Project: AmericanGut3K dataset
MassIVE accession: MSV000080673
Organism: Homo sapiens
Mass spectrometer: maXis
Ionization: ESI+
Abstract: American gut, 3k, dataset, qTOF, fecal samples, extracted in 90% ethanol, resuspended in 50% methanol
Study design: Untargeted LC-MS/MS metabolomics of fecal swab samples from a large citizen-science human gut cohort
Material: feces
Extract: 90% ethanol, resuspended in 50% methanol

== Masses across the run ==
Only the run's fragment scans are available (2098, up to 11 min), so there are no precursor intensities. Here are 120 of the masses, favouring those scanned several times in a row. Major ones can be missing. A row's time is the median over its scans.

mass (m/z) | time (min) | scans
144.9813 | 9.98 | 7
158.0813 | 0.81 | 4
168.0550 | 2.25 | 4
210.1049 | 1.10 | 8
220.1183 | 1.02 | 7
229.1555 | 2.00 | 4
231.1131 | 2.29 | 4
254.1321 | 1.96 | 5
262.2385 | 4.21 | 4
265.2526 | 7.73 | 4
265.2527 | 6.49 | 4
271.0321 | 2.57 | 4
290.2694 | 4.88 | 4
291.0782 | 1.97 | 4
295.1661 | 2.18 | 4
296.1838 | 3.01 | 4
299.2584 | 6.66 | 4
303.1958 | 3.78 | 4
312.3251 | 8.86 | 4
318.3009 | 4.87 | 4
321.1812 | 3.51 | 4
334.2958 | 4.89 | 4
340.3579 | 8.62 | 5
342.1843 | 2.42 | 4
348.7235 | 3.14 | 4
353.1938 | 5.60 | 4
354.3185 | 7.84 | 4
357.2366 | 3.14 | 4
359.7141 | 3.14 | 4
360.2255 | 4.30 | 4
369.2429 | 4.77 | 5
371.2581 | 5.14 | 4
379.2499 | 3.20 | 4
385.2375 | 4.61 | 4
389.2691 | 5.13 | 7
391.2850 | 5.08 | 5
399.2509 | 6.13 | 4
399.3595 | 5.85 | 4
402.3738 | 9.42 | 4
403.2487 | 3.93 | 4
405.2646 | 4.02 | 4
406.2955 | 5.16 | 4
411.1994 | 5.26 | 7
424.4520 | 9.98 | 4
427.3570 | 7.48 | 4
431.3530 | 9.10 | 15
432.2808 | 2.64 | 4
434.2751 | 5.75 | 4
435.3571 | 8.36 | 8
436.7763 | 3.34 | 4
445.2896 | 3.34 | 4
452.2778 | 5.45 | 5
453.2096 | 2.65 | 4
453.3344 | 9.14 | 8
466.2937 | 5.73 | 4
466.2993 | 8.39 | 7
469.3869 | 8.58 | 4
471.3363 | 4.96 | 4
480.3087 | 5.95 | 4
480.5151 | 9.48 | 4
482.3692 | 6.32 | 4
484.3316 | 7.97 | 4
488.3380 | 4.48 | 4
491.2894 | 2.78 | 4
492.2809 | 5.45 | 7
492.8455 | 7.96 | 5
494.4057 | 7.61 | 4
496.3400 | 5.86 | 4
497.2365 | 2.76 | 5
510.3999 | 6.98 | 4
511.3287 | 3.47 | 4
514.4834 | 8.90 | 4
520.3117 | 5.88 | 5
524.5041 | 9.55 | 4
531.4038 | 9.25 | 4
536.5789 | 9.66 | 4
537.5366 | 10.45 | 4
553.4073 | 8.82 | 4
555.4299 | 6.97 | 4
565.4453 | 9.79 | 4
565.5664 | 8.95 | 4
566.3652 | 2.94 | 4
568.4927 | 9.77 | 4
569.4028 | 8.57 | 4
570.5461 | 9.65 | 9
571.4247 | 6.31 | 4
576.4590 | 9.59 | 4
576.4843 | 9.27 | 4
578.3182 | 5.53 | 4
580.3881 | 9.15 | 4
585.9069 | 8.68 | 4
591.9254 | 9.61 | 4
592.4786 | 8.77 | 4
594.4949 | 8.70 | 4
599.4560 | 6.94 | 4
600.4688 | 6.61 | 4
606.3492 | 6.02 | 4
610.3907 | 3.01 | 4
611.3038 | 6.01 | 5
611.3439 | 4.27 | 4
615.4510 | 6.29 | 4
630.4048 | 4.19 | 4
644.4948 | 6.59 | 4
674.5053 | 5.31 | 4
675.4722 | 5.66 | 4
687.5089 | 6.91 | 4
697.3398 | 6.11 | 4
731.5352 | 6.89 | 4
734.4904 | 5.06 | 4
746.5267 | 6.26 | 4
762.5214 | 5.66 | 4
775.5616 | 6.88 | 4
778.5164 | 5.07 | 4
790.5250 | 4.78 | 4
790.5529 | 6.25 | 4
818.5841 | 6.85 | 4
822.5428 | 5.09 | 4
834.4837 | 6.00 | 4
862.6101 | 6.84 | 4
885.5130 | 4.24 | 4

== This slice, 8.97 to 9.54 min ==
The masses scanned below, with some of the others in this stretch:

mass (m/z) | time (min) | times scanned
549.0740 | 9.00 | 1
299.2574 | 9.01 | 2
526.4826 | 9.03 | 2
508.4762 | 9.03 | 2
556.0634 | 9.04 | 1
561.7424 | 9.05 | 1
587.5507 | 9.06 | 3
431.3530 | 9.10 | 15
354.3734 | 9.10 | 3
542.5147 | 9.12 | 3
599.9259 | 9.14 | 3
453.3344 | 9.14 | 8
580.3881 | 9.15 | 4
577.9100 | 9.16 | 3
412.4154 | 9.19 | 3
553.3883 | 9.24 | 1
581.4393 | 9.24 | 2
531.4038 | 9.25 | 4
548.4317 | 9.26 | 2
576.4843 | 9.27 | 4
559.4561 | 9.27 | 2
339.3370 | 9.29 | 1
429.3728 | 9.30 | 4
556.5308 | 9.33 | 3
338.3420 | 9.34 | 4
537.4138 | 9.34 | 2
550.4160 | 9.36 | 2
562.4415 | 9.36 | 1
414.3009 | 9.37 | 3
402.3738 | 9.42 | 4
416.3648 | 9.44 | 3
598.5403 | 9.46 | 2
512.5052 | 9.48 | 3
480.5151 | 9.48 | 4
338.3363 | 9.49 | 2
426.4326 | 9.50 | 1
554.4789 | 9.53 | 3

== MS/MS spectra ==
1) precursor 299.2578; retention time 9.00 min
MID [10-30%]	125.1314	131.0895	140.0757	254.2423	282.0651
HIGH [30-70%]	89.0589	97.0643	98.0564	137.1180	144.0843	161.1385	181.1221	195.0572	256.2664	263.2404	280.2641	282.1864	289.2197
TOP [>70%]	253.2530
C18H35O3+; most likely C18H34O3 as [M+H]+. No structure assigned.

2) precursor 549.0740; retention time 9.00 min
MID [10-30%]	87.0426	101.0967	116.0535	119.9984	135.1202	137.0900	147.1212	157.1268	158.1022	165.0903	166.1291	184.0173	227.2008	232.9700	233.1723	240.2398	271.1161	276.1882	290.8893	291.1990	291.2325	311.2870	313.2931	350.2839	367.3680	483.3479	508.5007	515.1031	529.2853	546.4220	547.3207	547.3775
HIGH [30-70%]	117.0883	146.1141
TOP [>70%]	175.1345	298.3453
Small ions: 101.0967 C6H13O+. No formula scored well. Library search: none.

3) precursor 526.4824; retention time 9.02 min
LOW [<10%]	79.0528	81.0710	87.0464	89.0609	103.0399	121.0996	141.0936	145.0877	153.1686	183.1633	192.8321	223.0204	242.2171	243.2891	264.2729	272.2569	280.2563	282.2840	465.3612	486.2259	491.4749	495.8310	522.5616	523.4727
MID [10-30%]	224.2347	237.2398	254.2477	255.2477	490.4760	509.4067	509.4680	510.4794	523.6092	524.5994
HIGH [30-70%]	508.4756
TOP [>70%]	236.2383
Ion formula C32H64NO4+; adduct and structure open. A better scan would help confirm this.

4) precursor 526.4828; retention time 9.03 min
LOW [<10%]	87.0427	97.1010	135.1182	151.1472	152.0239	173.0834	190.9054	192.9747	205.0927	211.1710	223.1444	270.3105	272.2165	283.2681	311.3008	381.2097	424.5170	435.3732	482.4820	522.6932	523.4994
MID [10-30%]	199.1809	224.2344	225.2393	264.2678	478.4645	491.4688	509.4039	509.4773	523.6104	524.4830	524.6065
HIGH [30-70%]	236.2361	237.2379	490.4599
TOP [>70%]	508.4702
Ion formula C32H64NO4+; adduct and structure open. Confidence 0.98.
Peak formulas, by exact mass: 97.1010 = C7H13+; 151.1472 = C11H19+; 236.2361 = C16H30N+; 264.2678 = C18H34N+; 490.4599 = C32H60NO2+ loss of 2 H2O; 508.4702 = C32H62NO3+ loss of H2O

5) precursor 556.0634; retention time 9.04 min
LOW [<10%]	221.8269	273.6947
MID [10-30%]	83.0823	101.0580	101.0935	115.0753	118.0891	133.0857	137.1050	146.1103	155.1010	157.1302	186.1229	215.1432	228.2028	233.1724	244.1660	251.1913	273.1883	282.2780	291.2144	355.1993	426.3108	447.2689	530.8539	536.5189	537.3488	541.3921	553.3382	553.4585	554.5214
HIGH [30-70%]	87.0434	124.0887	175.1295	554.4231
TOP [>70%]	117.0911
Small ions: 117.0911 C6H13O2+, 87.0434 C4H7O2+. No formula scored well. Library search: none.

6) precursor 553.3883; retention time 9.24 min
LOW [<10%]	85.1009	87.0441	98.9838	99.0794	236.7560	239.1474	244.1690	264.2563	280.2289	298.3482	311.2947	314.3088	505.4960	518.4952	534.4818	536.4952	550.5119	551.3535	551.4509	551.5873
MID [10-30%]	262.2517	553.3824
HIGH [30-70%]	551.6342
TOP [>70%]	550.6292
Ion formula C33H54NaO5+; adduct and structure open. This ion alone may not settle the call. Much of the strong signal is not assigned to this ion.

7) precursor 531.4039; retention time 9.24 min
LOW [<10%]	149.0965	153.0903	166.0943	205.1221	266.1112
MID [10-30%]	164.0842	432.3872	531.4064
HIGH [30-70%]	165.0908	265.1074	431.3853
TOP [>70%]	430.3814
[M+H]+ of C33H54O5. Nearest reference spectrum vitamin e succinate, Cc1c(C)c2c(c(C)c1OC(=O)CCC(=O)O)CCC(C)(CCCC(C)CCCC(C)CCCC(C)C)O2; the fit is partial, so an isomer is as likely. Branching and double-bond position are not determined by this spectrum.
Peak formulas, by exact mass: 149.0965 = C10H13O+; 153.0903 = C9H13O2+; 165.0908 = C10H13O2+; 265.1074 = C14H17O5+; 430.3814 = C29H50O2+•; 531.4064 = C33H55O5+ (precursor)

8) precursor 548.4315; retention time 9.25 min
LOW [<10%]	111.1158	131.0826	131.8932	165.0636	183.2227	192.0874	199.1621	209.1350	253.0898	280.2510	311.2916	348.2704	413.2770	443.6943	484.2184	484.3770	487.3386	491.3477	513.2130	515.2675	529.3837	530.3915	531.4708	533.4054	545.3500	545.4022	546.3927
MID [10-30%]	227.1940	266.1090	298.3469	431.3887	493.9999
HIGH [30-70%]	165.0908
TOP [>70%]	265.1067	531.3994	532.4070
Appears at about the same time as scan 7, and together they fit one molecule, C33H54O5, as [M+H]+ there and [M+NH4]+ here. The ion is then C33H58NO5+.

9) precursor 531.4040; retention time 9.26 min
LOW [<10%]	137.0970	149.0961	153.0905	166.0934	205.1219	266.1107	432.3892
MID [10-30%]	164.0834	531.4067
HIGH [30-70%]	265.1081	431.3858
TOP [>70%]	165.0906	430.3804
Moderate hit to vitamin e succinate, Cc1c(C)c2c(c(C)c1OC(=O)CCC(=O)O)CCC(C)(CCCC(C)CCCC(C)CCCC(C)C)O2; C33H54O5 as [M+H]+. The formula is firmer than the structure. Chain isomers are possible.
Peak formulas, by exact mass: 149.0961 = C10H13O+; 153.0905 = C9H13O2+; 164.0834 = C10H12O2+•; 165.0906 = C10H13O2+; 265.1081 = C14H17O5+; 430.3804 = C29H50O2+•; 531.4067 = C33H55O5+ (precursor)

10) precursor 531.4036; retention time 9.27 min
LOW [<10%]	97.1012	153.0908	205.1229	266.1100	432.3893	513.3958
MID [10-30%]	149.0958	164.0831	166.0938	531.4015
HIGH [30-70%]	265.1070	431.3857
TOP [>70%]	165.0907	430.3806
Tentative: vitamin e succinate (C33H54O5, [M+H]+), Cc1c(C)c2c(c(C)c1OC(=O)CCC(=O)O)CCC(C)(CCCC(C)CCCC(C)CCCC(C)C)O2, or a close isomer. The spectrum does not place double bonds or branches.
Peak formulas, by exact mass: 97.1012 = C7H13+; 149.0958 = C10H13O+; 153.0908 = C9H13O2+; 164.0831 = C10H12O2+•; 165.0907 = C10H13O2+; 265.1070 = C14H17O5+; 430.3806 = C29H50O2+•; 513.3958 = C33H53O4+ loss of H2O; 531.4015 = C33H55O5+ (precursor)

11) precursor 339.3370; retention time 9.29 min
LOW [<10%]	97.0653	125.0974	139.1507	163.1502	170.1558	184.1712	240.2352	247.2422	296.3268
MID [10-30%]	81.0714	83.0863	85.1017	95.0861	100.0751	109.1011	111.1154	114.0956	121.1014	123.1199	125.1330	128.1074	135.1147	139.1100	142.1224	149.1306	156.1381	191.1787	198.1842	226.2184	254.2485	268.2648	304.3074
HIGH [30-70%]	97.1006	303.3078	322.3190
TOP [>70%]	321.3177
Best ion formula, uncertain: C21H43N2O+.

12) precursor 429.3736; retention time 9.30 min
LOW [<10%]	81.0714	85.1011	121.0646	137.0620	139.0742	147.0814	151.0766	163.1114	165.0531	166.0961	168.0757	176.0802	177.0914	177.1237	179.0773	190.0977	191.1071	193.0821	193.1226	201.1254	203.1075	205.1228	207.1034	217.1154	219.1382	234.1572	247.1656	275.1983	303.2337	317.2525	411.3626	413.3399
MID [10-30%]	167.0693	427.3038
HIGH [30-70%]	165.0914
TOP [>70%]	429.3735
Ion formula C29H49O2+; adduct and structure open. Confidence 0.94.
Peak formulas, by exact mass: 85.1011 = C6H13+; 121.0646 = C8H9O+; 139.0742 = C8H11O2+; 163.1114 = C11H15O+; 165.0914 = C10H13O2+; 177.0914 = C11H13O2+; 191.1071 = C12H15O2+; 193.1226 = C12H17O2+; 203.1075 = C13H15O2+; 205.1228 = C13H17O2+; 219.1382 = C14H19O2+; 275.1983 = C18H27O2+; 411.3626 = C29H47O+ loss of H2O; 413.3399 = C28H45O2+ loss of CH4; 429.3735 = C29H49O2+ (precursor)

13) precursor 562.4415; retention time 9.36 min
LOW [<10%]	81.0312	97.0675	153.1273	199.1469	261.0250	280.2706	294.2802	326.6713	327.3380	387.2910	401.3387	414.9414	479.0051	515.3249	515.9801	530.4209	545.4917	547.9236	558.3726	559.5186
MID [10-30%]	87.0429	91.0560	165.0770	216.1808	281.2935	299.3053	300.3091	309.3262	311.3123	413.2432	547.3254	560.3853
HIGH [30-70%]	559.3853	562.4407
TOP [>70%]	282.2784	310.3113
Best ion formula, uncertain: C32H61NNaO5+. This ion alone may not settle the call. Confidence 0.63.
Peak formulas, by exact mass: 81.0312 = C3H6NaO+; 87.0429 = C4H7O2+; 153.1273 = C10H17O+; 165.0770 = C9H11NO2+•; 199.1469 = C15H19+; 282.2784 = C18H36NO+; 294.2802 = C19H36NO+; 310.3113 = C20H40NO+; 401.3387 = C25H46NaO2+; 562.4407 = C32H61NNaO5+ (precursor)

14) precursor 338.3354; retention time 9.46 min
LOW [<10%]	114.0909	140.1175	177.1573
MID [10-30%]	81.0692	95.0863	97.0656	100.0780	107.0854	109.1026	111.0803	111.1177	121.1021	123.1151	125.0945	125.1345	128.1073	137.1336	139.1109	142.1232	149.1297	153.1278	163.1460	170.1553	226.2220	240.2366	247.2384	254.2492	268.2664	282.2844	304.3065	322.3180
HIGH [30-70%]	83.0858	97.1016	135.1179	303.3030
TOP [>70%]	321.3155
Small ions: 128.1073 C7H14NO+, 107.0854 C8H11+, 97.1016 C7H13+, 97.0656 C6H9O+, 95.0863 C7H11+, 83.0858 C6H11+, 81.0692 C6H9+. No formula scored well. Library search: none.

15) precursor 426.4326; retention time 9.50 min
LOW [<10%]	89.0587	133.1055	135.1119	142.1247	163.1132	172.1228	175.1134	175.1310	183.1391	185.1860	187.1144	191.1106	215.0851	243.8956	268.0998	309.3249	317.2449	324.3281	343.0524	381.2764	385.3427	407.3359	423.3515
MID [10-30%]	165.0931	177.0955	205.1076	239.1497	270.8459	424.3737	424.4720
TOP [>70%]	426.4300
Best ion formula, uncertain: C27H56NO2+. A better scan would help confirm this.

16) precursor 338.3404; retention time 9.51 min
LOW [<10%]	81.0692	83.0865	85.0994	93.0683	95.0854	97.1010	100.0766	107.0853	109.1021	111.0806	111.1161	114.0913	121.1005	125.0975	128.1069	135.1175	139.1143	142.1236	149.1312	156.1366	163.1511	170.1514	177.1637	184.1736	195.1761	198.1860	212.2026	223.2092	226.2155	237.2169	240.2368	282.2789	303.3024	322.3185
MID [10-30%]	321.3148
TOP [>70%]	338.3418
C22H44NO+; most likely C22H43NO as [M+H]+. No structure assigned. Confidence 0.96.
Peak formulas, by exact mass: 81.0692 = C6H9+; 95.0854 = C7H11+; 97.1010 = C7H13+; 107.0853 = C8H11+; 111.0806 = C7H11O+; 111.1161 = C8H15+; 114.0913 = C6H12NO+; 121.1005 = C9H13+; 128.1069 = C7H14NO+; 135.1175 = C10H15+; 149.1312 = C11H17+; 177.1637 = C13H21+; 198.1860 = C12H24NO+; 226.2155 = C14H28NO+; 282.2789 = C18H36NO+ loss of C4H8; 303.3024 = C22H39+ loss of H2O + NH3; 321.3148 = C22H41O+ loss of NH3; 338.3418 = C22H44NO+ (precursor)

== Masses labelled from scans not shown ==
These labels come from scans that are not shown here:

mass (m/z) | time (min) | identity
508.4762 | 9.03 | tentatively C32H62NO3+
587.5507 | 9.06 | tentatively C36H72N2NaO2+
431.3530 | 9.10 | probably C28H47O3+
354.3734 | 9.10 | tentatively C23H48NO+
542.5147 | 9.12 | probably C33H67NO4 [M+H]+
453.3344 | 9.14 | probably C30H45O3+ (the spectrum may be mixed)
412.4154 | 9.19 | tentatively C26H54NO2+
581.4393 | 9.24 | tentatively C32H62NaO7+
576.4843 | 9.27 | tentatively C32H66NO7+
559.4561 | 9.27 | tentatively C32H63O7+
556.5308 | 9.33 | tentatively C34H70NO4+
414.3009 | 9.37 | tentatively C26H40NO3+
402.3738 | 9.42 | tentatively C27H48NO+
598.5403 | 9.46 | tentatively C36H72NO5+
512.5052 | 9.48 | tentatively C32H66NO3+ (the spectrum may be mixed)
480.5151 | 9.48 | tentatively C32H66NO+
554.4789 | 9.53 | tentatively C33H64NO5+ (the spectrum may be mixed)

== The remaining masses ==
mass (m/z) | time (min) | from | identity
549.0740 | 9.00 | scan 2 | no label
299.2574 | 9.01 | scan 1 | probably C18H34O3 [M+H]+
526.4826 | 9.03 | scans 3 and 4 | probably C32H64NO4+
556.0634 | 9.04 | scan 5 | no label
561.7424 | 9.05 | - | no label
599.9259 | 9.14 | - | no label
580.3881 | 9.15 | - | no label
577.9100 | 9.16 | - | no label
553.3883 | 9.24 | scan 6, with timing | probably [M+Na]+ of the molecule that gives 531.4038 (tentatively vitamin e succinate or an isomer)
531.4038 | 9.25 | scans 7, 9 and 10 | tentatively vitamin e succinate or an isomer, C33H54O5 [M+H]+
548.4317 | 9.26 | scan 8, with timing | probably [M+NH4]+ of the molecule that gives 531.4038 (tentatively vitamin e succinate or an isomer)
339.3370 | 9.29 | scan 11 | tentatively C21H43N2O+
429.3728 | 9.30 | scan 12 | C29H49O2+
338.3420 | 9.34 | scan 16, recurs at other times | probably C22H43NO [M+H]+ (perhaps background, or a peak's tail)
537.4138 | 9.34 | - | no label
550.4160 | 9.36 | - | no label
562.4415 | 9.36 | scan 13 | tentatively C32H61NNaO5+
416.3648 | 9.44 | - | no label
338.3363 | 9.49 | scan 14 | no label
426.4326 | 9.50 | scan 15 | tentatively C27H56NO2+

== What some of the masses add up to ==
- At 9.25 min, 3 masses probably come from one molecule, tentatively vitamin e succinate or an isomer (C33H54O5): 531.4038 [M+H]+, 553.3883 [M+Na]+ and 548.4317 [M+NH4]+.